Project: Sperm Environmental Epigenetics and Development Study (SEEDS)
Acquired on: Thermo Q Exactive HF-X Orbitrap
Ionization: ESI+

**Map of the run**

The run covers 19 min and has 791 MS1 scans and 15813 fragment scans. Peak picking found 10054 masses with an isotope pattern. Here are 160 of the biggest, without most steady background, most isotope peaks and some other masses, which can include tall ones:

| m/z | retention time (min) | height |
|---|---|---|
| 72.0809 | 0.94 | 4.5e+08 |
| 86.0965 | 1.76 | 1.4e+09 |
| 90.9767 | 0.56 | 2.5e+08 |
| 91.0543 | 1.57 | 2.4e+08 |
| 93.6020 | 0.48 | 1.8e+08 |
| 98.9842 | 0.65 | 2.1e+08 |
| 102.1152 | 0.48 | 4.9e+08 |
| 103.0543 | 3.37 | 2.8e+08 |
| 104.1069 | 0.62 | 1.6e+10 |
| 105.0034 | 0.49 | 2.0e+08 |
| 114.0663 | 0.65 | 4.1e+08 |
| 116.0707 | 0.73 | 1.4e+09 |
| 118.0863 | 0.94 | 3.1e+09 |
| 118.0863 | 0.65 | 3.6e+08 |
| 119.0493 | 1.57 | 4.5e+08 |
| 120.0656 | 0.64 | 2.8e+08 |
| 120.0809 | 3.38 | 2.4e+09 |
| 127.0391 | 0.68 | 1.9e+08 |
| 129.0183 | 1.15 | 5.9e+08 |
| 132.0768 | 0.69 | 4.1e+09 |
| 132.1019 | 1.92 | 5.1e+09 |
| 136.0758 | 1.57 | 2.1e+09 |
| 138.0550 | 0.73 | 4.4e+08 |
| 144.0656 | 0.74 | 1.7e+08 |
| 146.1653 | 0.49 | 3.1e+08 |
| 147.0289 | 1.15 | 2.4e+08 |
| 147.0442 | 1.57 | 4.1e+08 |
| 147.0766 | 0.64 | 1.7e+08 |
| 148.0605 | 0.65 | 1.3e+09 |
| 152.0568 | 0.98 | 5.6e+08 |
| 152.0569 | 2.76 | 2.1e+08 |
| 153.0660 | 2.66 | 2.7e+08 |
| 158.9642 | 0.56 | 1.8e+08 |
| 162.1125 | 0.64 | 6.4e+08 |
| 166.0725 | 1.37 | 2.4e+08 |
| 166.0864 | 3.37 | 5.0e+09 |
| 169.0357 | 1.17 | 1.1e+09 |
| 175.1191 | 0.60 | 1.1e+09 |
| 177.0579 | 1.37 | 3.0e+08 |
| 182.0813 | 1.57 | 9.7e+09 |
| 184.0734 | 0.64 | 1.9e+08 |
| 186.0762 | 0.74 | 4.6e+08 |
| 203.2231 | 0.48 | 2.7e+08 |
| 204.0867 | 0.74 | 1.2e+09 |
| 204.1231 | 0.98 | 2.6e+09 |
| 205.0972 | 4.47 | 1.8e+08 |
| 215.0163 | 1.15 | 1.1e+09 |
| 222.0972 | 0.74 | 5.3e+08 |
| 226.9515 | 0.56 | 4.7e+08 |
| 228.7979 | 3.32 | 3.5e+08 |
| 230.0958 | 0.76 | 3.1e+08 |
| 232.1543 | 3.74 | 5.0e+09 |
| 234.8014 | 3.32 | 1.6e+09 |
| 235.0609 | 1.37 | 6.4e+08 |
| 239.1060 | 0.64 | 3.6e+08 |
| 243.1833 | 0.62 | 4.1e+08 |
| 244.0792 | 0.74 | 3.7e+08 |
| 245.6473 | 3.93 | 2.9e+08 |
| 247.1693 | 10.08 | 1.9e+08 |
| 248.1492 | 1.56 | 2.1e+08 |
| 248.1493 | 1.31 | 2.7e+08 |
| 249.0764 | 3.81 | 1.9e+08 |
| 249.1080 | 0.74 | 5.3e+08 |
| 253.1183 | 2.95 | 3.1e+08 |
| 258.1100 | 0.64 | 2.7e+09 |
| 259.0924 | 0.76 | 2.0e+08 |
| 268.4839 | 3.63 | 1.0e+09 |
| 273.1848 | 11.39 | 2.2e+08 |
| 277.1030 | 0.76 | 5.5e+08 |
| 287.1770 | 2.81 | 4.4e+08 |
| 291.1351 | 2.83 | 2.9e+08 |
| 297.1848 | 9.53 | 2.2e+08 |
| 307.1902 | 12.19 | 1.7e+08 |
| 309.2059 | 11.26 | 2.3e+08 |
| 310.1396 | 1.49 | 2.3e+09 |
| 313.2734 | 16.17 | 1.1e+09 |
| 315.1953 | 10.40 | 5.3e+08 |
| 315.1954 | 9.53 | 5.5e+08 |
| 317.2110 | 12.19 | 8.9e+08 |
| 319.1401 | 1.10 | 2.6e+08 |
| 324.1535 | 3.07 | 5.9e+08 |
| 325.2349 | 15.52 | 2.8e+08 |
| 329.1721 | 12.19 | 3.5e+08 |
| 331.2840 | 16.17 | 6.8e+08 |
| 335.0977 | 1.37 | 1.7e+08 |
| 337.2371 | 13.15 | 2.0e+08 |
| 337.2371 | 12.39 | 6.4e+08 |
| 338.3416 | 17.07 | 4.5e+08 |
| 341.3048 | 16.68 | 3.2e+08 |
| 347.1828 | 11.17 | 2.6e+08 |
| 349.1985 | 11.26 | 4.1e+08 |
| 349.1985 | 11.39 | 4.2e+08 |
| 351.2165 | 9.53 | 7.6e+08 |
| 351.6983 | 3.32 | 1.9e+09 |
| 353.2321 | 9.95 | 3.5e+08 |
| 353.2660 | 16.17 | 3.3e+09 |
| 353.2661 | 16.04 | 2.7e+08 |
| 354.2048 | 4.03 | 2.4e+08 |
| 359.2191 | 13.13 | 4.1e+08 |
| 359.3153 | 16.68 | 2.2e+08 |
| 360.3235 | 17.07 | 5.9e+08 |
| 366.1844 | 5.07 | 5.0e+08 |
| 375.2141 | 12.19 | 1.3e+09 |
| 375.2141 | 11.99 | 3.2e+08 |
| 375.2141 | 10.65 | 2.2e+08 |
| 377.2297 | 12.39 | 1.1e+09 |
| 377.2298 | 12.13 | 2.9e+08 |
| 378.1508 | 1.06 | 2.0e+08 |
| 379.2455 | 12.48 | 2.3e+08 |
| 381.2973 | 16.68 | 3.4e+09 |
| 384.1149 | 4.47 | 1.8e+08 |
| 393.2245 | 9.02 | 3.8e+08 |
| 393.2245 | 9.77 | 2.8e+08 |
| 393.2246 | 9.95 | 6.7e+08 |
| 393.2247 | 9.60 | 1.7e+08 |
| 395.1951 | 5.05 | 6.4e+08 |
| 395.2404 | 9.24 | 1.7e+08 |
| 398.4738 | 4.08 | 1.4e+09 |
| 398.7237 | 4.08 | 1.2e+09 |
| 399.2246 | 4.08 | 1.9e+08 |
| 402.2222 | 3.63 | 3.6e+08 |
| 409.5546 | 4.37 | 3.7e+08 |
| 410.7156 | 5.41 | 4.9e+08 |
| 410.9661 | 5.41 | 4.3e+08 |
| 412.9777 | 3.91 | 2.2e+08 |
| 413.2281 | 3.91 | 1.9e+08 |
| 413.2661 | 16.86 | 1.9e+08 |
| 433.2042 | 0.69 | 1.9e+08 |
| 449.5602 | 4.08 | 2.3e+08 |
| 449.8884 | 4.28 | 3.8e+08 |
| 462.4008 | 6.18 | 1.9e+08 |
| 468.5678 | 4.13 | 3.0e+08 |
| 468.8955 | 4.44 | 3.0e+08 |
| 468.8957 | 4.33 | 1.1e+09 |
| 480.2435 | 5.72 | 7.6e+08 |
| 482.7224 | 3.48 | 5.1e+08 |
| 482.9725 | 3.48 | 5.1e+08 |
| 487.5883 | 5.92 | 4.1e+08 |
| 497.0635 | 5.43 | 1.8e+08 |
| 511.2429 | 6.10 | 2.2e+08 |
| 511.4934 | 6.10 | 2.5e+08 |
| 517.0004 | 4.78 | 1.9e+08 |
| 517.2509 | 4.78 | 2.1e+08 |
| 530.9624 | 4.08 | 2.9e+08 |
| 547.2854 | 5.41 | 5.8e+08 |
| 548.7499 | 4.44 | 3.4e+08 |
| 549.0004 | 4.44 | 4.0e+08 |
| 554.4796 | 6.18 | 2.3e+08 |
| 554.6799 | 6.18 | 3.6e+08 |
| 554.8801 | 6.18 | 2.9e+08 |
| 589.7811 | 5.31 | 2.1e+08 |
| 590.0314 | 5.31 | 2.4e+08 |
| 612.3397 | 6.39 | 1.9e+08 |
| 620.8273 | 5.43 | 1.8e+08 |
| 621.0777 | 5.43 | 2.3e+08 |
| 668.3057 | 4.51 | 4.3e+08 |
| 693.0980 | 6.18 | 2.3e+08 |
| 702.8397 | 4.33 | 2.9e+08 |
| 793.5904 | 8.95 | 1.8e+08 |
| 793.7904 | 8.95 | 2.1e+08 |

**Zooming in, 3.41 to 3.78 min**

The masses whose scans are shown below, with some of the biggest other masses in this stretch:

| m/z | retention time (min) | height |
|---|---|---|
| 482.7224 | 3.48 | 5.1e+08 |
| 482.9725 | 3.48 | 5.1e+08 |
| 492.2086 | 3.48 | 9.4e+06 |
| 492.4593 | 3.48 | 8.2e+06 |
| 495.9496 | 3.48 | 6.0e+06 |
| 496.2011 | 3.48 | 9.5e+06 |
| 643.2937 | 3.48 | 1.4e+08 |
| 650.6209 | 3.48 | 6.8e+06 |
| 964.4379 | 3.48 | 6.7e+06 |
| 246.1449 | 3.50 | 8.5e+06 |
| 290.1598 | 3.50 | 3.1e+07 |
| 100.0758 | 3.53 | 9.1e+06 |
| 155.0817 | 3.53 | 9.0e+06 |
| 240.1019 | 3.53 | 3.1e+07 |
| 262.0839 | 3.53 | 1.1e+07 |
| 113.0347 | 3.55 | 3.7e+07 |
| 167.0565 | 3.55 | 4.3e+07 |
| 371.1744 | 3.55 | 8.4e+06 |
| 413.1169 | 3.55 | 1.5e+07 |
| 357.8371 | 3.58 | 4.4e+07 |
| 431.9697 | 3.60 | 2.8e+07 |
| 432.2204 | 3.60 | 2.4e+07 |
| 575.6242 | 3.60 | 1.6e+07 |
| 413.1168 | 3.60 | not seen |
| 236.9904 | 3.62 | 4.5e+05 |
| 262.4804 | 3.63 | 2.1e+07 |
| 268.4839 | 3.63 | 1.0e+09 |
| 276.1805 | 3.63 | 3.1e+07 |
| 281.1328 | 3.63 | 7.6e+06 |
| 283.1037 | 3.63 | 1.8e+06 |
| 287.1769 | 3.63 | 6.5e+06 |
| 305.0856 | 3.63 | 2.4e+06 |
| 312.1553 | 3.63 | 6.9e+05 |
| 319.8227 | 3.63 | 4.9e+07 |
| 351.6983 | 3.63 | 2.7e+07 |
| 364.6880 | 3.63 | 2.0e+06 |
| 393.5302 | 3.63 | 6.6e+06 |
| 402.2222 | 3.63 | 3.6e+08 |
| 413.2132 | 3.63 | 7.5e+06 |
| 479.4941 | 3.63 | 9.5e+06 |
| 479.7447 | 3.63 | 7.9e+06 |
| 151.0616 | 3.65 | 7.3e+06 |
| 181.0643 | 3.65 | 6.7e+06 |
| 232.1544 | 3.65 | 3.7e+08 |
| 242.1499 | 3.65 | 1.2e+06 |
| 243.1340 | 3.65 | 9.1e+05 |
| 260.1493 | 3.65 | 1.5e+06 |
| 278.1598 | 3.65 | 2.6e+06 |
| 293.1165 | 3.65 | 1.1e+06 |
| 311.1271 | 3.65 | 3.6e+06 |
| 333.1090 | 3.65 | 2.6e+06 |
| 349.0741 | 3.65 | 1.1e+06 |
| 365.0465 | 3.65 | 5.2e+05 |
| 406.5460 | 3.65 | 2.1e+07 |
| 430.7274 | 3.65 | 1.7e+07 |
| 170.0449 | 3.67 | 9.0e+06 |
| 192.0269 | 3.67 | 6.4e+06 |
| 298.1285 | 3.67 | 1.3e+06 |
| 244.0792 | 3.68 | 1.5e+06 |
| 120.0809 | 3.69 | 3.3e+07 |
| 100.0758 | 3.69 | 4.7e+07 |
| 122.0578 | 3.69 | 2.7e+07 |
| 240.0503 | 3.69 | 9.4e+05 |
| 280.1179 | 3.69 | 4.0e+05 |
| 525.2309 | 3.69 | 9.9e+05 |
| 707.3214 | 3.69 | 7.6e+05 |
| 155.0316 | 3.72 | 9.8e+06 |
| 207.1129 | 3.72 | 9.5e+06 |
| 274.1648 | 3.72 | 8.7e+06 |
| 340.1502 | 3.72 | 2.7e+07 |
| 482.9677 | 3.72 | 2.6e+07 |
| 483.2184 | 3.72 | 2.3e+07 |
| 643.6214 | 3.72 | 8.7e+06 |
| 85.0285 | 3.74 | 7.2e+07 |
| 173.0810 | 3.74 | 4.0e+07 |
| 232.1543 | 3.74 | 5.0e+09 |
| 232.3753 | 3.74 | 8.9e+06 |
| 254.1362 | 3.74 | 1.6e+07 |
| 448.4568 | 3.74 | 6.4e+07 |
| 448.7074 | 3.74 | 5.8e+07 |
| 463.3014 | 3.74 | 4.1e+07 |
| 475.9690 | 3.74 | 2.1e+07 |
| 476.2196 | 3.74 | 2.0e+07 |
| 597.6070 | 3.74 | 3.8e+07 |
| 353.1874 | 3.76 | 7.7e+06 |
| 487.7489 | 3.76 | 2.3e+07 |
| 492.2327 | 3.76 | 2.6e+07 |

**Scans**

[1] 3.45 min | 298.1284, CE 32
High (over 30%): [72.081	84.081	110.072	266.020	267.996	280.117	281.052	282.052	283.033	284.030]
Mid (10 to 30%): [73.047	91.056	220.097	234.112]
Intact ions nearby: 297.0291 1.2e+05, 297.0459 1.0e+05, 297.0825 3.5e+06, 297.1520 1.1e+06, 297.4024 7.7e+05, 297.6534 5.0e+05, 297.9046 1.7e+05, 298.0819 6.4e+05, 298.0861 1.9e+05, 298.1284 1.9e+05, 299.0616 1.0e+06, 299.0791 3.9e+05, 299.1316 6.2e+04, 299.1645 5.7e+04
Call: Tentative composition C14H20NO6+. Some main peaks are unassigned, so the spectrum may be mixed. The spectrum may be mixed.

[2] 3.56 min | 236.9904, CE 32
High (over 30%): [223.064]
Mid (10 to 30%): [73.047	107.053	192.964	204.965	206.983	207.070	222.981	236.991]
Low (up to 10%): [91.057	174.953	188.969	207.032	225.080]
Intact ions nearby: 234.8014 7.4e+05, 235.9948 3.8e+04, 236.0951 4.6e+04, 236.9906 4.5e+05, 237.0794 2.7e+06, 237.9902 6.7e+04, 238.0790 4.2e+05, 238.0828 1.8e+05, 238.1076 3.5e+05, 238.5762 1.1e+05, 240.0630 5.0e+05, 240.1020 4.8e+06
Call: Likely siloxane background ion. The spectrum may be mixed.

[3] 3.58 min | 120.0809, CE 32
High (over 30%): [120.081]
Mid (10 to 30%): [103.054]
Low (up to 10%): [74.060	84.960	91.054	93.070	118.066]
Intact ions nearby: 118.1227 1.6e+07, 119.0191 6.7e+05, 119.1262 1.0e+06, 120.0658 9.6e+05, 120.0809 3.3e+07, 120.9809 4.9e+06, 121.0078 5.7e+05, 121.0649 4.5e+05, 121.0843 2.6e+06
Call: Composition C8H10N+; not identified further. Possibly formed in the source.
Assigned peaks:
91.054 = C7H7+ (CH3N lost)
93.070 = C7H9+ (HCN lost)
103.054 = C8H7+ (NH3 lost)
120.081 = C8H10N+ precursor

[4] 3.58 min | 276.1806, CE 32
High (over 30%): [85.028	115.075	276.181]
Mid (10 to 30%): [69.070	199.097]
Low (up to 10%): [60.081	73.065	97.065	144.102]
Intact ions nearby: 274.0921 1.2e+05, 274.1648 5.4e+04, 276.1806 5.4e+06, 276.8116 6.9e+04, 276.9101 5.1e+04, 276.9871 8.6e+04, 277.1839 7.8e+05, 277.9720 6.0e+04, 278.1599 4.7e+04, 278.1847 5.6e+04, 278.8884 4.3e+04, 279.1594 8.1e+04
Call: Lipid: CAR 6:0;O (C13H25NO5, [M+H]+).
Assigned peaks:
60.081 = C3H10N+
69.070 = C5H9+
85.028 = C4H5O2+ (C9H21NO3 lost)
97.065 = C6H9O+ (C7H17NO4 lost)
115.075 = C6H11O2+ (C7H15NO3 lost)
144.102 = C7H14NO2+ (C6H12O3 lost)
199.097 = C10H15O4+
276.181 = C13H26NO5+ precursor

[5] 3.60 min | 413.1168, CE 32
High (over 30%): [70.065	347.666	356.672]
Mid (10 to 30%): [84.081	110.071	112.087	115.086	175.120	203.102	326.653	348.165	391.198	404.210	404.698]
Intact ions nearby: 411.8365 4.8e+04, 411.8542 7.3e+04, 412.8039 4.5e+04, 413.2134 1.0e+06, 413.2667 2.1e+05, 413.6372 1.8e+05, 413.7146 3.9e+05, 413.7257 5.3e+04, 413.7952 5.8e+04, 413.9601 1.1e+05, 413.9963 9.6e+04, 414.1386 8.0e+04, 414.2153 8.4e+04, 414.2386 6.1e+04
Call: Composition C15H22N2NaO10+; not identified further. A better scan would help confirm this.

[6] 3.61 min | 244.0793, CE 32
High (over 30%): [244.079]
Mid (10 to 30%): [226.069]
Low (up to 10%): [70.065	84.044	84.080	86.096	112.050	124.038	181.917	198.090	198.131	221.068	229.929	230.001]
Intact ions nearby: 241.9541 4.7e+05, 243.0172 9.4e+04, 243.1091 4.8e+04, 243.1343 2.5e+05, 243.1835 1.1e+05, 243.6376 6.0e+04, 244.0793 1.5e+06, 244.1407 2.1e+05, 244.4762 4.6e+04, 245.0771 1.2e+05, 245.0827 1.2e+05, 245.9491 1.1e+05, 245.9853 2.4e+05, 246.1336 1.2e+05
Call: C8H15NNaO6+; most likely C8H15NO6 as [M+Na]+. No structure assigned.
Assigned peaks:
70.065 = C4H8N+ (C4H7NaO6 lost)
84.044 = C4H6NO+ (C4H9NaO5 lost)
84.080 = C5H10N+ (C3H5NaO6 lost)
86.096 = C5H12N+ (C3H3NaO6 lost)
124.038 = C4H7NNaO2+ (C4H8O4 lost)
226.069 = C8H13NNaO5+ (H2O lost)
244.079 = C8H15NNaO6+ precursor

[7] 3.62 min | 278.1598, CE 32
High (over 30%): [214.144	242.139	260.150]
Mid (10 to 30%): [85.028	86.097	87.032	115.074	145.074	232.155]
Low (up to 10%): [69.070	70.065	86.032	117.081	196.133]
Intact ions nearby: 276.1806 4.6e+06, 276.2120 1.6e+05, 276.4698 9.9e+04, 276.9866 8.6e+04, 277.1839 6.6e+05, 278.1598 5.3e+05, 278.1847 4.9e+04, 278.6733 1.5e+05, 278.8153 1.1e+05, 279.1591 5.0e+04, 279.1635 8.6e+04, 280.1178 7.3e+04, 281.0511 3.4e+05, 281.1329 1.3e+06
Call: C12H24NO6+; most likely C12H23NO6 as [M+H]+. No structure assigned.
Assigned peaks:
69.070 = C5H9+
70.065 = C4H8N+
85.028 = C4H5O2+ (C8H19NO4 lost)
86.097 = C5H12N+ (C7H12O6 lost)
196.133 = C11H18NO2+
214.144 = C11H20NO3+ (CH2O2 + H2O lost)
232.155 = C11H22NO4+ (CH2O2 lost)
242.139 = C12H20NO4+ (2 H2O lost)
260.150 = C12H22NO5+ (H2O lost)

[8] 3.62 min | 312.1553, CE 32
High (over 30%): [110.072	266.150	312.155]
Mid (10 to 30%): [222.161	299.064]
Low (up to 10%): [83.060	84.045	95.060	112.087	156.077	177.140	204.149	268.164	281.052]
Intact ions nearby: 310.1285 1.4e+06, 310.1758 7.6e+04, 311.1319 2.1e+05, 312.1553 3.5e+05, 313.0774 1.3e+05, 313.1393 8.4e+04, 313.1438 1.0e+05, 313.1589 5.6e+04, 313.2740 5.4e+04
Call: Losses from the precursor: CH2O2 to 266.150. Low-mass fragments fit 156.077 C6H10N3O2+, 112.087 C5H10N3+, 110.072 C5H8N3+, 95.060 C5H7N2+, 84.045 C4H6NO+, 83.060 C4H7N2+. Possible markers: 110.072 (histidine immonium).

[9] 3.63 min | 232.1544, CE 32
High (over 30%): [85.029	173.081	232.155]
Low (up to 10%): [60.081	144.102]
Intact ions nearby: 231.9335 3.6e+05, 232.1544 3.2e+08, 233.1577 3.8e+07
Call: Composition C11H22NO4+; not identified further.
Assigned peaks:
60.081 = C3H10N+ (C8H12O4 lost)
85.029 = C4H5O2+ (C7H17NO2 lost)
173.081 = C8H13O4+ (C3H9N lost)
232.155 = C11H22NO4+ precursor

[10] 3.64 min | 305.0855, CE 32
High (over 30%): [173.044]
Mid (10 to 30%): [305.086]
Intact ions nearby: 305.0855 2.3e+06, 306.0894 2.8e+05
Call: C11H14N4NaO5+; most likely C11H14N4O5 as [M+Na]+. No structure assigned.
Assigned peaks:
173.044 = C6H6N4NaO+ (C5H8O4 lost)
305.086 = C11H14N4NaO5+ precursor

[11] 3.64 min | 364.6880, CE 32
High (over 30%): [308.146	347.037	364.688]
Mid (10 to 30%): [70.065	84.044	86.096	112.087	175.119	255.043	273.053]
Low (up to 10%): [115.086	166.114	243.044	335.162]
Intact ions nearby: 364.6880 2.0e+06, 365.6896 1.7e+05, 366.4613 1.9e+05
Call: Low-mass fragments fit 115.086 C5H11N2O+, 112.087 C5H10N3+, 86.096 C5H12N+, 84.044 C4H6NO+, 70.065 C4H8N+. Possible markers: 86.096 (leucine or isoleucine immonium), 84.044 (glutamate or glutamine fragment), 70.065 (proline immonium).

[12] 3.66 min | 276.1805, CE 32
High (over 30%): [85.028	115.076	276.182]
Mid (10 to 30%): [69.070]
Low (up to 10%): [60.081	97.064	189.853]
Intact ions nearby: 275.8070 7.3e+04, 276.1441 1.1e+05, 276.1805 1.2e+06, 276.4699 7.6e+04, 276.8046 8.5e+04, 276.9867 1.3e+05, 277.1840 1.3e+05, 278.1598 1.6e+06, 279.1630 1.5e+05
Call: CAR 6:0;O, C13H25NO5, [M+H]+; acylcarnitine by its class-specific fragments. The places of the oxygens and of any double bond are not determined.
Assigned peaks:
60.081 = C3H10N+
69.070 = C5H9+
85.028 = C4H5O2+ (C9H21NO3 lost)
97.064 = C6H9O+ (C7H17NO4 lost)
115.076 = C6H11O2+ (C7H15NO3 lost)
276.182 = C13H26NO5+ precursor

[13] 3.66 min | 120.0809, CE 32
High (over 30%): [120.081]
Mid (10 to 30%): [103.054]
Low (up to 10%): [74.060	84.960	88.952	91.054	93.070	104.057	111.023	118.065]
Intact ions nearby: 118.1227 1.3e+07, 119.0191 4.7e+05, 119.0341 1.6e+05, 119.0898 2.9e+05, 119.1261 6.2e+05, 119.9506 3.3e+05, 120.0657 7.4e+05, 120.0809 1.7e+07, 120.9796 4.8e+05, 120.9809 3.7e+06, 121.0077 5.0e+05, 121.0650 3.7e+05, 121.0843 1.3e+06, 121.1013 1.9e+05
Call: Composition C8H10N+; not identified further. Possibly formed in the source.
Assigned peaks:
91.054 = C7H7+ (CH3N lost)
93.070 = C7H9+ (HCN lost)
103.054 = C8H7+ (NH3 lost)
120.081 = C8H10N+ precursor

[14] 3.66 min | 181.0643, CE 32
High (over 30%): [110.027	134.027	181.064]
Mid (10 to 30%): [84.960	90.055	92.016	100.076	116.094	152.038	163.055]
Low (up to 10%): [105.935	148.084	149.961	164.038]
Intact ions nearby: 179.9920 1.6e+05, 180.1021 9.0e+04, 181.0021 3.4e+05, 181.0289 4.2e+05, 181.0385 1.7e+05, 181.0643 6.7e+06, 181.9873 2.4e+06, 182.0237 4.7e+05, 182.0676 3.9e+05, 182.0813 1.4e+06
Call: C5H13N2O3S+; most likely C5H12N2O3S as [M+H]+. No structure assigned.
Assigned peaks:
90.055 = C3H8NO2+ (C2H5NOS lost)
92.016 = C2H6NOS+ (C3H7NO2 lost)
100.076 = C5H10NO+ (H3NO2S lost)
110.027 = C2H8NO2S+ (C3H5NO lost)
134.027 = C4H8NO2S+ (CH5NO lost)
152.038 = C4H10NO3S+ (CH3N lost)
164.038 = C5H10NO3S+ (NH3 lost)
181.064 = C5H13N2O3S+ precursor
Chance of each structure for C5H12N2O3S [M+H]+:
NCCC(=O)NCCS(=O)O (in silico), p=0.15
something else, p=0.85

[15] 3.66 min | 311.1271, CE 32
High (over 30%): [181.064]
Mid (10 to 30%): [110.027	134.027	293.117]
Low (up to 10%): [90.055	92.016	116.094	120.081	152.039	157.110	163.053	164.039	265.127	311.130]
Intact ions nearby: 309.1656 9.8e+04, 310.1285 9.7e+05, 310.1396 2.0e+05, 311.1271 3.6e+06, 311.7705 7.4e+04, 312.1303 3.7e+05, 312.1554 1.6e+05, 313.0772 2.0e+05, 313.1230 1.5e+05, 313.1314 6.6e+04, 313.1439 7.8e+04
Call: C11H23N2O6S+; most likely C11H22N2O6S as [M+H]+. No structure assigned.
Assigned peaks:
90.055 = C3H8NO2+
110.027 = C2H8NO2S+
134.027 = C4H8NO2S+ (C7H15NO4 lost)
152.039 = C4H10NO3S+ (C7H13NO3 lost)
163.053 = C5H11N2O2S+ (C6H12O4 lost)
181.064 = C5H13N2O3S+ (C6H10O3 lost)
293.117 = C11H21N2O5S+ (H2O lost)
311.130 = C11H23N2O6S+ precursor
Chance of each structure for C11H22N2O6S [M+H]+:
CC(C)(CO)C(O)C(=O)NCCC(=O)NCCS(=O)O (in silico), p=0.20
something else, p=0.80

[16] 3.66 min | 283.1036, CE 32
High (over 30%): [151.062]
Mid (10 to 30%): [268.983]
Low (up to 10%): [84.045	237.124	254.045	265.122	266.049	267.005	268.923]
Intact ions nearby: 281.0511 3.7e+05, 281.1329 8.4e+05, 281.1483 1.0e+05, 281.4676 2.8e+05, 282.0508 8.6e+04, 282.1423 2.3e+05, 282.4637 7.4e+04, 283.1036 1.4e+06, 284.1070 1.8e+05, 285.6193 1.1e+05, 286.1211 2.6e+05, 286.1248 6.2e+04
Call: Comes out with scan 10, and together they fit one molecule, C11H14N4O5, as [M+Na]+ there and [M+H]+ here. So this ion is probably C11H15N4O5+.
Assigned peaks:
151.062 = C6H7N4O+ (C5H8O4 lost)

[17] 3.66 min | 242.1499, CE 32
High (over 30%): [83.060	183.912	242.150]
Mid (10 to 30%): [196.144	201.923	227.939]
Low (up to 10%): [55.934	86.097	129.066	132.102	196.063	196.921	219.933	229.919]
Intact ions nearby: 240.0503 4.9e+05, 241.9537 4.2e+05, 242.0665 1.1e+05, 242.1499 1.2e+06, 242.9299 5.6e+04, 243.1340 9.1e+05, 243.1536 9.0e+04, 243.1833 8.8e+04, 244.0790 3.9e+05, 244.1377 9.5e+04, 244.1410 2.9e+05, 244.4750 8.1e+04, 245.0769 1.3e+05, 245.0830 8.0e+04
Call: Composition C11H20N3O3+; not identified further. This ion alone may not settle the call.
Assigned peaks:
83.060 = C4H7N2+ (C7H13NO3 lost)
86.097 = C5H12N+ (C6H8N2O3 lost)
129.066 = C5H9N2O2+ (C6H11NO lost)
132.102 = C6H14NO2+ (C5H6N2O lost)
196.144 = C10H18N3O+ (CH2O2 lost)
242.150 = C11H20N3O3+ precursor

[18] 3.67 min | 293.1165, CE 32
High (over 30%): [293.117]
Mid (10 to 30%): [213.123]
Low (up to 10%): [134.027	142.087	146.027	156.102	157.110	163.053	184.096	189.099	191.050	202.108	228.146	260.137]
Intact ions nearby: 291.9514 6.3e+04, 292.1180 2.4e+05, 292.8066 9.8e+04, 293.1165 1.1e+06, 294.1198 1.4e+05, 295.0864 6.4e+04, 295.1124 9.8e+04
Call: Comes out with scan 15, which has this ion among its fragments, so it may be a piece broken off in the ion source. Without that clue: Composition C11H21N2O5S+; not identified further. This ion alone may not settle the call.
Assigned peaks:
134.027 = C4H8NO2S+ (C7H13NO3 lost)
142.087 = C7H12NO2+ (C4H9NO3S lost)
146.027 = C5H8NO2S+ (C6H13NO3 lost)
156.102 = C8H14NO2+ (C3H7NO3S lost)
163.053 = C5H11N2O2S+ (C6H10O3 lost)
184.096 = C9H14NO3+ (C2H7NO2S lost)
202.108 = C9H16NO4+ (C2H5NOS lost)
213.123 = C10H17N2O3+ (CH4O2S lost)
293.117 = C11H21N2O5S+ precursor

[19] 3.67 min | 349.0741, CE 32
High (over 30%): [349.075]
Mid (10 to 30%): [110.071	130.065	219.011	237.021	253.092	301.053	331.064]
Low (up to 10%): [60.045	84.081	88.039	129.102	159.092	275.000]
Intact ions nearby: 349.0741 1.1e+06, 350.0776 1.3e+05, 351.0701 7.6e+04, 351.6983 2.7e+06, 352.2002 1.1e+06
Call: Losses from the precursor: H2O to 331.064. Low-mass fragments fit 130.065 C9H8N+, 110.071 C5H8N3+, 88.039 C3H6NO2+, 84.081 C5H10N+, 60.045 C2H6NO+. Possible markers: 130.065 (indole methylene), 110.071 (histidine immonium), 84.081 (lysine or pipecolate immonium). Candidate ion formulas, none certain: C9H13N6O9+ 0.44.

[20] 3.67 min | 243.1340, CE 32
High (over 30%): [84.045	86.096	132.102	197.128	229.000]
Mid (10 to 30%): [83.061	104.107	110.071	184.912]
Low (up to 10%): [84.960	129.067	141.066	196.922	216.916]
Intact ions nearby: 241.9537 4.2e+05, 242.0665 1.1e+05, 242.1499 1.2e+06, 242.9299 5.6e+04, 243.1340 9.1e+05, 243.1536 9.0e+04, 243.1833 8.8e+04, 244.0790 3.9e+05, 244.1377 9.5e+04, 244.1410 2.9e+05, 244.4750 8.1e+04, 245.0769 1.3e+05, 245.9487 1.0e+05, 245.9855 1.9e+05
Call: Composition C11H19N2O4+; not identified further. Likely class: Carboxylic acids and derivatives.
Assigned peaks:
83.061 = C4H7N2+ (C7H12O4 lost)
84.045 = C4H6NO+ (C7H13NO3 lost)
86.096 = C5H12N+ (C6H7NO4 lost)
104.107 = C5H14NO+ (C6H5NO3 lost)
129.067 = C5H9N2O2+ (C6H10O2 lost)
132.102 = C6H14NO2+ (C5H5NO2 lost)
141.066 = C6H9N2O2+ (C5H10O2 lost)
197.128 = C10H17N2O2+ (CH2O2 lost)

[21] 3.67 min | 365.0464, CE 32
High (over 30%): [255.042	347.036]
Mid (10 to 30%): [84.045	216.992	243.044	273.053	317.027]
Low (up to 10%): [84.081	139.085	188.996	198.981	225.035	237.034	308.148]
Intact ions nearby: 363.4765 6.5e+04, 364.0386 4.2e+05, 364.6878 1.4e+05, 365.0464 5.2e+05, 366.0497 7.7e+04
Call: Losses from the precursor: H2O to 347.036. Low-mass fragments fit 84.081 C5H10N+, 84.045 C4H6NO+.

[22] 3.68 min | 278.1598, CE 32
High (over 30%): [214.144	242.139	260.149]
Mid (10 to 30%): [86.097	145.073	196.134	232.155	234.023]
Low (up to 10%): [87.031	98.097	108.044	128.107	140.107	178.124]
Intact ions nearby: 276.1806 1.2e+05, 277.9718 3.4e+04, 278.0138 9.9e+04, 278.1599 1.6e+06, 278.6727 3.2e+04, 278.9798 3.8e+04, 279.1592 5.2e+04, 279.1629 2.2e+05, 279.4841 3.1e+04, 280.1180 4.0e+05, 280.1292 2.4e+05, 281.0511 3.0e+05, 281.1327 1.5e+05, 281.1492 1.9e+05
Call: Level 3: related to the [M+H]+ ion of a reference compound, CC(C)CC(NC(C=O)C(O)C(O)C(O)CO)C(=O)O, with -O (-15.9949 Da). That gives C12H23NO6 ([M+H]+). The link is tentative.
Assigned peaks:
86.097 = C5H12N+ (C7H12O6 lost)
128.107 = C7H14NO+ (C5H10O5 lost)
140.107 = C8H14NO+ (C4H10O5 lost)
196.134 = C11H18NO2+
214.144 = C11H20NO3+ (CH2O2 + H2O lost)
232.155 = C11H22NO4+ (CH2O2 lost)
242.139 = C12H20NO4+ (2 H2O lost)
260.149 = C12H22NO5+ (H2O lost)

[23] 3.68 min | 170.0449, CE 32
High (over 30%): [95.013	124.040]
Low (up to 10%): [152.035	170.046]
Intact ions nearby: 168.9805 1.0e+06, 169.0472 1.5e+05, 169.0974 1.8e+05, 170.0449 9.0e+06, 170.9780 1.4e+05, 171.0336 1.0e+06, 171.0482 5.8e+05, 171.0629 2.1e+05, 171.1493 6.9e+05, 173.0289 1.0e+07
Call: Best structure, with high confidence: N-(2-furoyl)glycine, O=C(O)CNC(=O)c1ccco1 (C7H7NO4, [M+H]+).
Assigned peaks:
95.013 = C5H3O2+ (C2H5NO2 lost)
124.040 = C6H6NO2+ (CH2O2 lost)
152.035 = C7H6NO3+ (H2O lost)
170.046 = C7H8NO4+ precursor
Chance of each structure for C7H7NO4 [M+H]+:
N-(2-furoyl)glycine, O=C(O)CNC(=O)c1ccco1, p=0.96
something else, p=0.04

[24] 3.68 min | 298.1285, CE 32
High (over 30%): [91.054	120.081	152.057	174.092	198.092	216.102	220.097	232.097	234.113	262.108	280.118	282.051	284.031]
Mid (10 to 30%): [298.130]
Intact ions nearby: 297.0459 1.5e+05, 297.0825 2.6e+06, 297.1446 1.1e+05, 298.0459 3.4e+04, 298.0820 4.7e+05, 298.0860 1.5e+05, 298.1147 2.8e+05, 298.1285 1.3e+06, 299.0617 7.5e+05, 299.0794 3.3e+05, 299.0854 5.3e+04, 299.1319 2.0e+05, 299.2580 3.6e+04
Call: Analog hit: a known compound | O=CC(NC(Cc1ccccc1)C(=O)O)C(O)C(O)C(O)CO | [M+H]+ | delta -30.0106 | -CH2O. Likely C14H19NO6, observed as [M+H]+. Treat the relationship as a lead only.
Assigned peaks:
91.054 = C7H7+
120.081 = C8H10N+ (C6H10O6 lost)
174.092 = C11H12NO+ (C3H8O5 lost)
198.092 = C13H12NO+
216.102 = C13H14NO2+
220.097 = C12H14NO3+ (C2H6O3 lost)
232.097 = C13H14NO3+
234.113 = C13H16NO3+ (CH2O2 + H2O lost)
262.108 = C14H16NO4+ (2 H2O lost)
280.118 = C14H18NO5+ (H2O lost)
298.130 = C14H20NO6+ precursor

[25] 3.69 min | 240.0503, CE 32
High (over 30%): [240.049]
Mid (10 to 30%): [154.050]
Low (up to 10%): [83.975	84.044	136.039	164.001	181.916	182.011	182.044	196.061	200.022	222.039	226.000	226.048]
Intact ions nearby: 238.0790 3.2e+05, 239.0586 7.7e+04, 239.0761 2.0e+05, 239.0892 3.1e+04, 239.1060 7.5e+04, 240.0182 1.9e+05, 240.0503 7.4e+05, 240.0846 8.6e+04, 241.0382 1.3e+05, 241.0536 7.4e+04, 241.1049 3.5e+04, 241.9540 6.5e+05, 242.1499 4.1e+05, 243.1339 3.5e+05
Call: Losses from the precursor: H2O to 222.039, CO2 to 196.061, C3H2O3 to 154.050. Low-mass fragments fit 154.050 C7H8NO3+, 136.039 C7H6NO2+, 84.044 C4H6NO+. Possible markers: 84.044 (glutamate or glutamine fragment).

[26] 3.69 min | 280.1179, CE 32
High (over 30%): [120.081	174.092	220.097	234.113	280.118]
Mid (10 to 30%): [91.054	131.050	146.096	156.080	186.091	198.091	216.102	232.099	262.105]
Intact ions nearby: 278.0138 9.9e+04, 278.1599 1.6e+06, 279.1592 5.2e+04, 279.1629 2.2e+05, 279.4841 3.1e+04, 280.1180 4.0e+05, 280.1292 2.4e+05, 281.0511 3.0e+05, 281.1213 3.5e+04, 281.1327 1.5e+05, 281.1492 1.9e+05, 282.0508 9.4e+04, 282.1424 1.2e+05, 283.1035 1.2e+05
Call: Comes out with scan 24, and together they fit one molecule, C14H19NO6, as [M+H]+ there and [M+H-H2O]+ here. The ion is then C14H18NO5+.
Assigned peaks:
91.054 = C7H7+ (C7H11NO5 lost)
120.081 = C8H10N+ (C6H8O5 lost)
131.050 = C9H7O+ (C5H11NO4 lost)
146.096 = C10H12N+ (C4H6O5 lost)
156.080 = C11H10N+ (C3H8O5 lost)
174.092 = C11H12NO+ (C3H6O4 lost)
186.091 = C12H12NO+ (C2H6O4 lost)
198.091 = C13H12NO+
216.102 = C13H14NO2+ (CH2O2 + H2O lost)
220.097 = C12H14NO3+ (C2H4O2 lost)
234.113 = C13H16NO3+ (CH2O2 lost)
280.118 = C14H18NO5+ precursor

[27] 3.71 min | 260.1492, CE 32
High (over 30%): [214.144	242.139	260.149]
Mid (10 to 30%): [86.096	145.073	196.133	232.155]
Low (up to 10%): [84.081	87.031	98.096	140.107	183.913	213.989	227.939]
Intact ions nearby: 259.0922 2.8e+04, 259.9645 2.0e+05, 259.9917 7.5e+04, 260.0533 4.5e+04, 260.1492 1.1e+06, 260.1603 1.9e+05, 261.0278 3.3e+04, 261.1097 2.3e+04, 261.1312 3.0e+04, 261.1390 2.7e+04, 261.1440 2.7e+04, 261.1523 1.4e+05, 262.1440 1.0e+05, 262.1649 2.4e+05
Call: Appears at about the same time as scan 7, and together they fit one molecule, C12H23NO6, as [M+H]+ there and [M+H-H2O]+ here. So this ion is probably C12H22NO5+.
Assigned peaks:
84.081 = C5H10N+ (C7H12O5 lost)
86.096 = C5H12N+ (C7H10O5 lost)
98.096 = C6H12N+ (C6H10O5 lost)
140.107 = C8H14NO+ (C4H8O4 lost)
196.133 = C11H18NO2+ (CH2O2 + H2O lost)
214.144 = C11H20NO3+ (CH2O2 lost)
232.155 = C11H22NO4+ (CO lost)
242.139 = C12H20NO4+ (H2O lost)
260.149 = C12H22NO5+ precursor

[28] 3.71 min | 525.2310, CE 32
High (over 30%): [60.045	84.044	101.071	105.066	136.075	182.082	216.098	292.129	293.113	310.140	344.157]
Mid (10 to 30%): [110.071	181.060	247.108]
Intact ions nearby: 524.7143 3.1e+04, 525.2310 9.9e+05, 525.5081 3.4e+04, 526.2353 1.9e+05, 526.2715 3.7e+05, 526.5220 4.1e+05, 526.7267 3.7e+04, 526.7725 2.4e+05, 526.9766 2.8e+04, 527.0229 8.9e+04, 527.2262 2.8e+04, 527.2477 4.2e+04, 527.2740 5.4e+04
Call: C22H33N6O9+; most likely C22H32N6O9 as [M+H]+. No structure assigned.
Assigned peaks:
60.045 = C2H6NO+
84.044 = C4H6NO+
101.071 = C4H9N2O+
105.066 = C3H9N2O2+
110.071 = C5H8N3+
136.075 = C8H10NO+
181.060 = C8H9N2O3+
182.082 = C9H12NO3+
216.098 = C8H14N3O4+
247.108 = C13H15N2O3+
292.129 = C14H18N3O4+
293.113 = C14H17N2O5+
310.140 = C14H20N3O5+
344.157 = C13H22N5O6+ (C9H11NO3 lost)
Chance of each structure for C22H32N6O9 [M+H]+:
NC(=O)CCC(NC(=O)C(N)CO)C(=O)NC(CCC(N)=O)C(=O)NC(Cc1ccc(O)cc1)C(=O)O (in silico), p=0.21
something else, p=0.79

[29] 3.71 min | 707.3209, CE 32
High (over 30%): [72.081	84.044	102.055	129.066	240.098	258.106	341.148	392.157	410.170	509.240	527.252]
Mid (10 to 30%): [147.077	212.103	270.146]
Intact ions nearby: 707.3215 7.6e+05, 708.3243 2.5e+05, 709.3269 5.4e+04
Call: C27H47N8O14+; most likely C27H46N8O14 as [M+H]+. No structure assigned.
Assigned peaks:
72.081 = C4H10N+
84.044 = C4H6NO+
102.055 = C4H8NO2+
129.066 = C5H9N2O2+
147.077 = C5H11N2O3+
212.103 = C9H14N3O3+
240.098 = C10H14N3O4+
341.148 = C15H17N8O2+
527.252 = C15H39N6O14+ (C12H8N2 lost)

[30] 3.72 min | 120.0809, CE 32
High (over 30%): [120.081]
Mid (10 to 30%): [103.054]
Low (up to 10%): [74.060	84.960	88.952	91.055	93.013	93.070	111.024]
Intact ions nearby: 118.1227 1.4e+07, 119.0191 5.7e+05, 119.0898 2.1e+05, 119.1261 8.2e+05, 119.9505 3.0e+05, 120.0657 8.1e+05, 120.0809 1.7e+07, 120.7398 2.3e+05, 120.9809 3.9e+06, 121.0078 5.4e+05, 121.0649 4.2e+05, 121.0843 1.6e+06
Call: Composition C8H10N+; not identified further. Possibly formed in the source.
Assigned peaks:
91.055 = C7H7+ (CH3N lost)
93.070 = C7H9+ (HCN lost)
103.054 = C8H7+ (NH3 lost)
120.081 = C8H10N+ precursor

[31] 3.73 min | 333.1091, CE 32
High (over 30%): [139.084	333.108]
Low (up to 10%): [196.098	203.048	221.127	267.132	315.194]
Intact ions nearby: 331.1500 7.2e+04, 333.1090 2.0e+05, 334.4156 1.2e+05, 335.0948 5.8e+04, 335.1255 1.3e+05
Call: Elutes with scan 15, and together they fit one molecule, C11H22N2O6S, as [M+H]+ there and [M+Na]+ here. So this ion is probably C11H22N2NaO6S+.
Assigned peaks:
139.084 = C5H12N2NaO+ (C6H10O5S lost)
203.048 = C7H11N2O3S+
267.132 = C11H20N2NaO4+ (H2O2S lost)
333.108 = C11H22N2NaO6S+ precursor
Chance of each structure for C11H22N2O6S [M+Na]+:
CC(C)(CO)C(O)C(=O)NCCC(=O)NCCS(=O)O (in silico), p=0.18
something else, p=0.82

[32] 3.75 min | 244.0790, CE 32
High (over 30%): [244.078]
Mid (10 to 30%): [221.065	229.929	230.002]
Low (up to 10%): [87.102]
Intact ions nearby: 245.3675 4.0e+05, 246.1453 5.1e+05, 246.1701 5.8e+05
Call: Composition C8H15NNaO6+; not identified further. A better scan would help confirm this.

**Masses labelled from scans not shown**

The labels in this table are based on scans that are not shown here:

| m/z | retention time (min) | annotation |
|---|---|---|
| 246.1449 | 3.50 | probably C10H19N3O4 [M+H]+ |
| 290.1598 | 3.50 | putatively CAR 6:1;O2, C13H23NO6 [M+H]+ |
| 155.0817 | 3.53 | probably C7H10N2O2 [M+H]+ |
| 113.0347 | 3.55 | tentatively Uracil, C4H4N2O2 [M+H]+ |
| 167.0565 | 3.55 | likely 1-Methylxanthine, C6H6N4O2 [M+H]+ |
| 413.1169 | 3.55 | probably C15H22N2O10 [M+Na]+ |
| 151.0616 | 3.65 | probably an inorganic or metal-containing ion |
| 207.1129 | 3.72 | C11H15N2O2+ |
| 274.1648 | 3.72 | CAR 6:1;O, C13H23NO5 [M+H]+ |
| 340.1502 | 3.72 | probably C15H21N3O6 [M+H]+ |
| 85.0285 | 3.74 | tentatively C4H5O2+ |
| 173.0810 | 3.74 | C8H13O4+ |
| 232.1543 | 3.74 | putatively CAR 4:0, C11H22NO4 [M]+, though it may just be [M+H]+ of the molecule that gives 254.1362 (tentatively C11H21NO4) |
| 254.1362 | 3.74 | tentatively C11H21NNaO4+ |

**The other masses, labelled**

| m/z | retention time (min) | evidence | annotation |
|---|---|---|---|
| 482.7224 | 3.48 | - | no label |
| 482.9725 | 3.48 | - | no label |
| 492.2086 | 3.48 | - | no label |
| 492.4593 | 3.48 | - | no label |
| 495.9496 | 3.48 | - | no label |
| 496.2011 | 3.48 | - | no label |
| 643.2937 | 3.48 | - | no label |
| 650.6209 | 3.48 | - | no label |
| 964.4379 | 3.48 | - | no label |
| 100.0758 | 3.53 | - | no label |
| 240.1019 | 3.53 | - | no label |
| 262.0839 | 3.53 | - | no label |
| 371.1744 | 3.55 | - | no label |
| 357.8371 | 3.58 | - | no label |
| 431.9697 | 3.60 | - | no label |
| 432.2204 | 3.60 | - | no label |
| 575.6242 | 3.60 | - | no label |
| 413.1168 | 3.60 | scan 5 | probably C15H22N2NaO10+ (not in the survey scan, so doubtful) |
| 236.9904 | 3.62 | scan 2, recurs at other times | probably a siloxane background ion (perhaps background, or a peak's tail) |
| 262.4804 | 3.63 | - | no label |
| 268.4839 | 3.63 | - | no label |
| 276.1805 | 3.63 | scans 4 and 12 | CAR 6:0;O, C13H25NO5 [M+H]+ |
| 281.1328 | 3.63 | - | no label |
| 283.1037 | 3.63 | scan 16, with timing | probably [M+H]+ of the molecule that gives 305.0856 (C11H14N4O5) |
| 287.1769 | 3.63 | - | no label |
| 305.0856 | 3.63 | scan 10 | probably C11H14N4O5 [M+Na]+ |
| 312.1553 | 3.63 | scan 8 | no label |
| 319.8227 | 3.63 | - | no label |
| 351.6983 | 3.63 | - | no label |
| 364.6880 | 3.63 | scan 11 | no label |
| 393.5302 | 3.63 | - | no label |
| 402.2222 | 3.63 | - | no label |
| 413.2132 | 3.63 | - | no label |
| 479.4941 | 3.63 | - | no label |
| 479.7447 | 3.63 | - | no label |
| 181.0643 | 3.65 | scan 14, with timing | C5H13N2O3S+, probably an in-source fragment of the molecule that gives 311.1271 (C11H22N2O6S) |
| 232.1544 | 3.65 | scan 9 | C11H22NO4+ |
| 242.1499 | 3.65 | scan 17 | probably C11H20N3O3+ |
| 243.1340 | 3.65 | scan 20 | C11H19N2O4+ |
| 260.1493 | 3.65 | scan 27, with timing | probably [M+H-H2O]+ of the molecule that gives 278.1598 (C12H23NO6) |
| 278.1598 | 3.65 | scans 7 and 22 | probably C12H23NO6 [M+H]+ |
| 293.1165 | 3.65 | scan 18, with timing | C11H21N2O5S+, probably an in-source fragment of the molecule that gives 311.1271 (C11H22N2O6S) |
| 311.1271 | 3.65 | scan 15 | probably C11H22N2O6S [M+H]+ |
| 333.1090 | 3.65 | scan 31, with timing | probably [M+Na]+ of the molecule that gives 311.1271 (C11H22N2O6S) |
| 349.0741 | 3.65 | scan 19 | no label |
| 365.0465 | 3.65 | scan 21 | no label |
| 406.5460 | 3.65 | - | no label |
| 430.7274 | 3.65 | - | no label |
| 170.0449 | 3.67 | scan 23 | N-(2-furoyl)glycine, C7H7NO4 [M+H]+ |
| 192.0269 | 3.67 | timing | probably [M+Na]+ of the molecule that gives 170.0449 (N-(2-furoyl)glycine) |
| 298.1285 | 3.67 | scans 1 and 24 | probably C14H19NO6 [M+H]+ |
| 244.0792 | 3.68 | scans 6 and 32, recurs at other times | probably C8H15NO6 [M+Na]+ (perhaps background, or a peak's tail) |
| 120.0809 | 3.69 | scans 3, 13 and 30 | C8H10N+ |
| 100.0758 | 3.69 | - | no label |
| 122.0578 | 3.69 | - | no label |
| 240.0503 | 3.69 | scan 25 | no label |
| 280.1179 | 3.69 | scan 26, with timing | probably [M+H-H2O]+ of the molecule that gives 298.1285 (C14H19NO6) |
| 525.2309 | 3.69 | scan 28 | probably C22H32N6O9 [M+H]+ |
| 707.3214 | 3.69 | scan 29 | probably C27H46N8O14 [M+H]+ |
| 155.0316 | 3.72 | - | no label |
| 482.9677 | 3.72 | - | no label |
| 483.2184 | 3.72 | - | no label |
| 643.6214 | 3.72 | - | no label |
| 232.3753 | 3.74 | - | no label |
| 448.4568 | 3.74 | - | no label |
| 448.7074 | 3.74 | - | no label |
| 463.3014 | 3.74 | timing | probably [2M+H]+ of the molecule that gives 254.1362 (tentatively C11H21NO4) |
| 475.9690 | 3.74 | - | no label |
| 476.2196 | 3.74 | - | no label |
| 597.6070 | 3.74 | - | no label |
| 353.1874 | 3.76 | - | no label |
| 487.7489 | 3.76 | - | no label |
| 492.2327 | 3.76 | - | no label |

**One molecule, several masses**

- At 3.63 min, 2 masses probably come from one molecule, C11H14N4O5: 305.0856 [M+Na]+ and 283.1037 [M+H]+.
- At 3.65 min, 4 masses probably come from one molecule, C11H22N2O6S: 311.1271 [M+H]+, 333.1090 [M+Na]+, 181.0643 fragment and 293.1165 fragment.
- At 3.65 min, 2 masses probably come from one molecule, C12H23NO6: 278.1598 [M+H]+ and 260.1493 [M+H-H2O]+.
- At 3.67 min, 2 masses probably come from one molecule, N-(2-furoyl)glycine (C7H7NO4): 170.0449 [M+H]+ and 192.0269 [M+Na]+.
- At 3.67 min, 2 masses probably come from one molecule, C14H19NO6: 298.1285 [M+H]+ and 280.1179 [M+H-H2O]+.
- At 3.74 min, 2 masses probably come from one molecule, C11H21NO4: 254.1362 [M+Na]+ and 463.3014 [2M+H]+.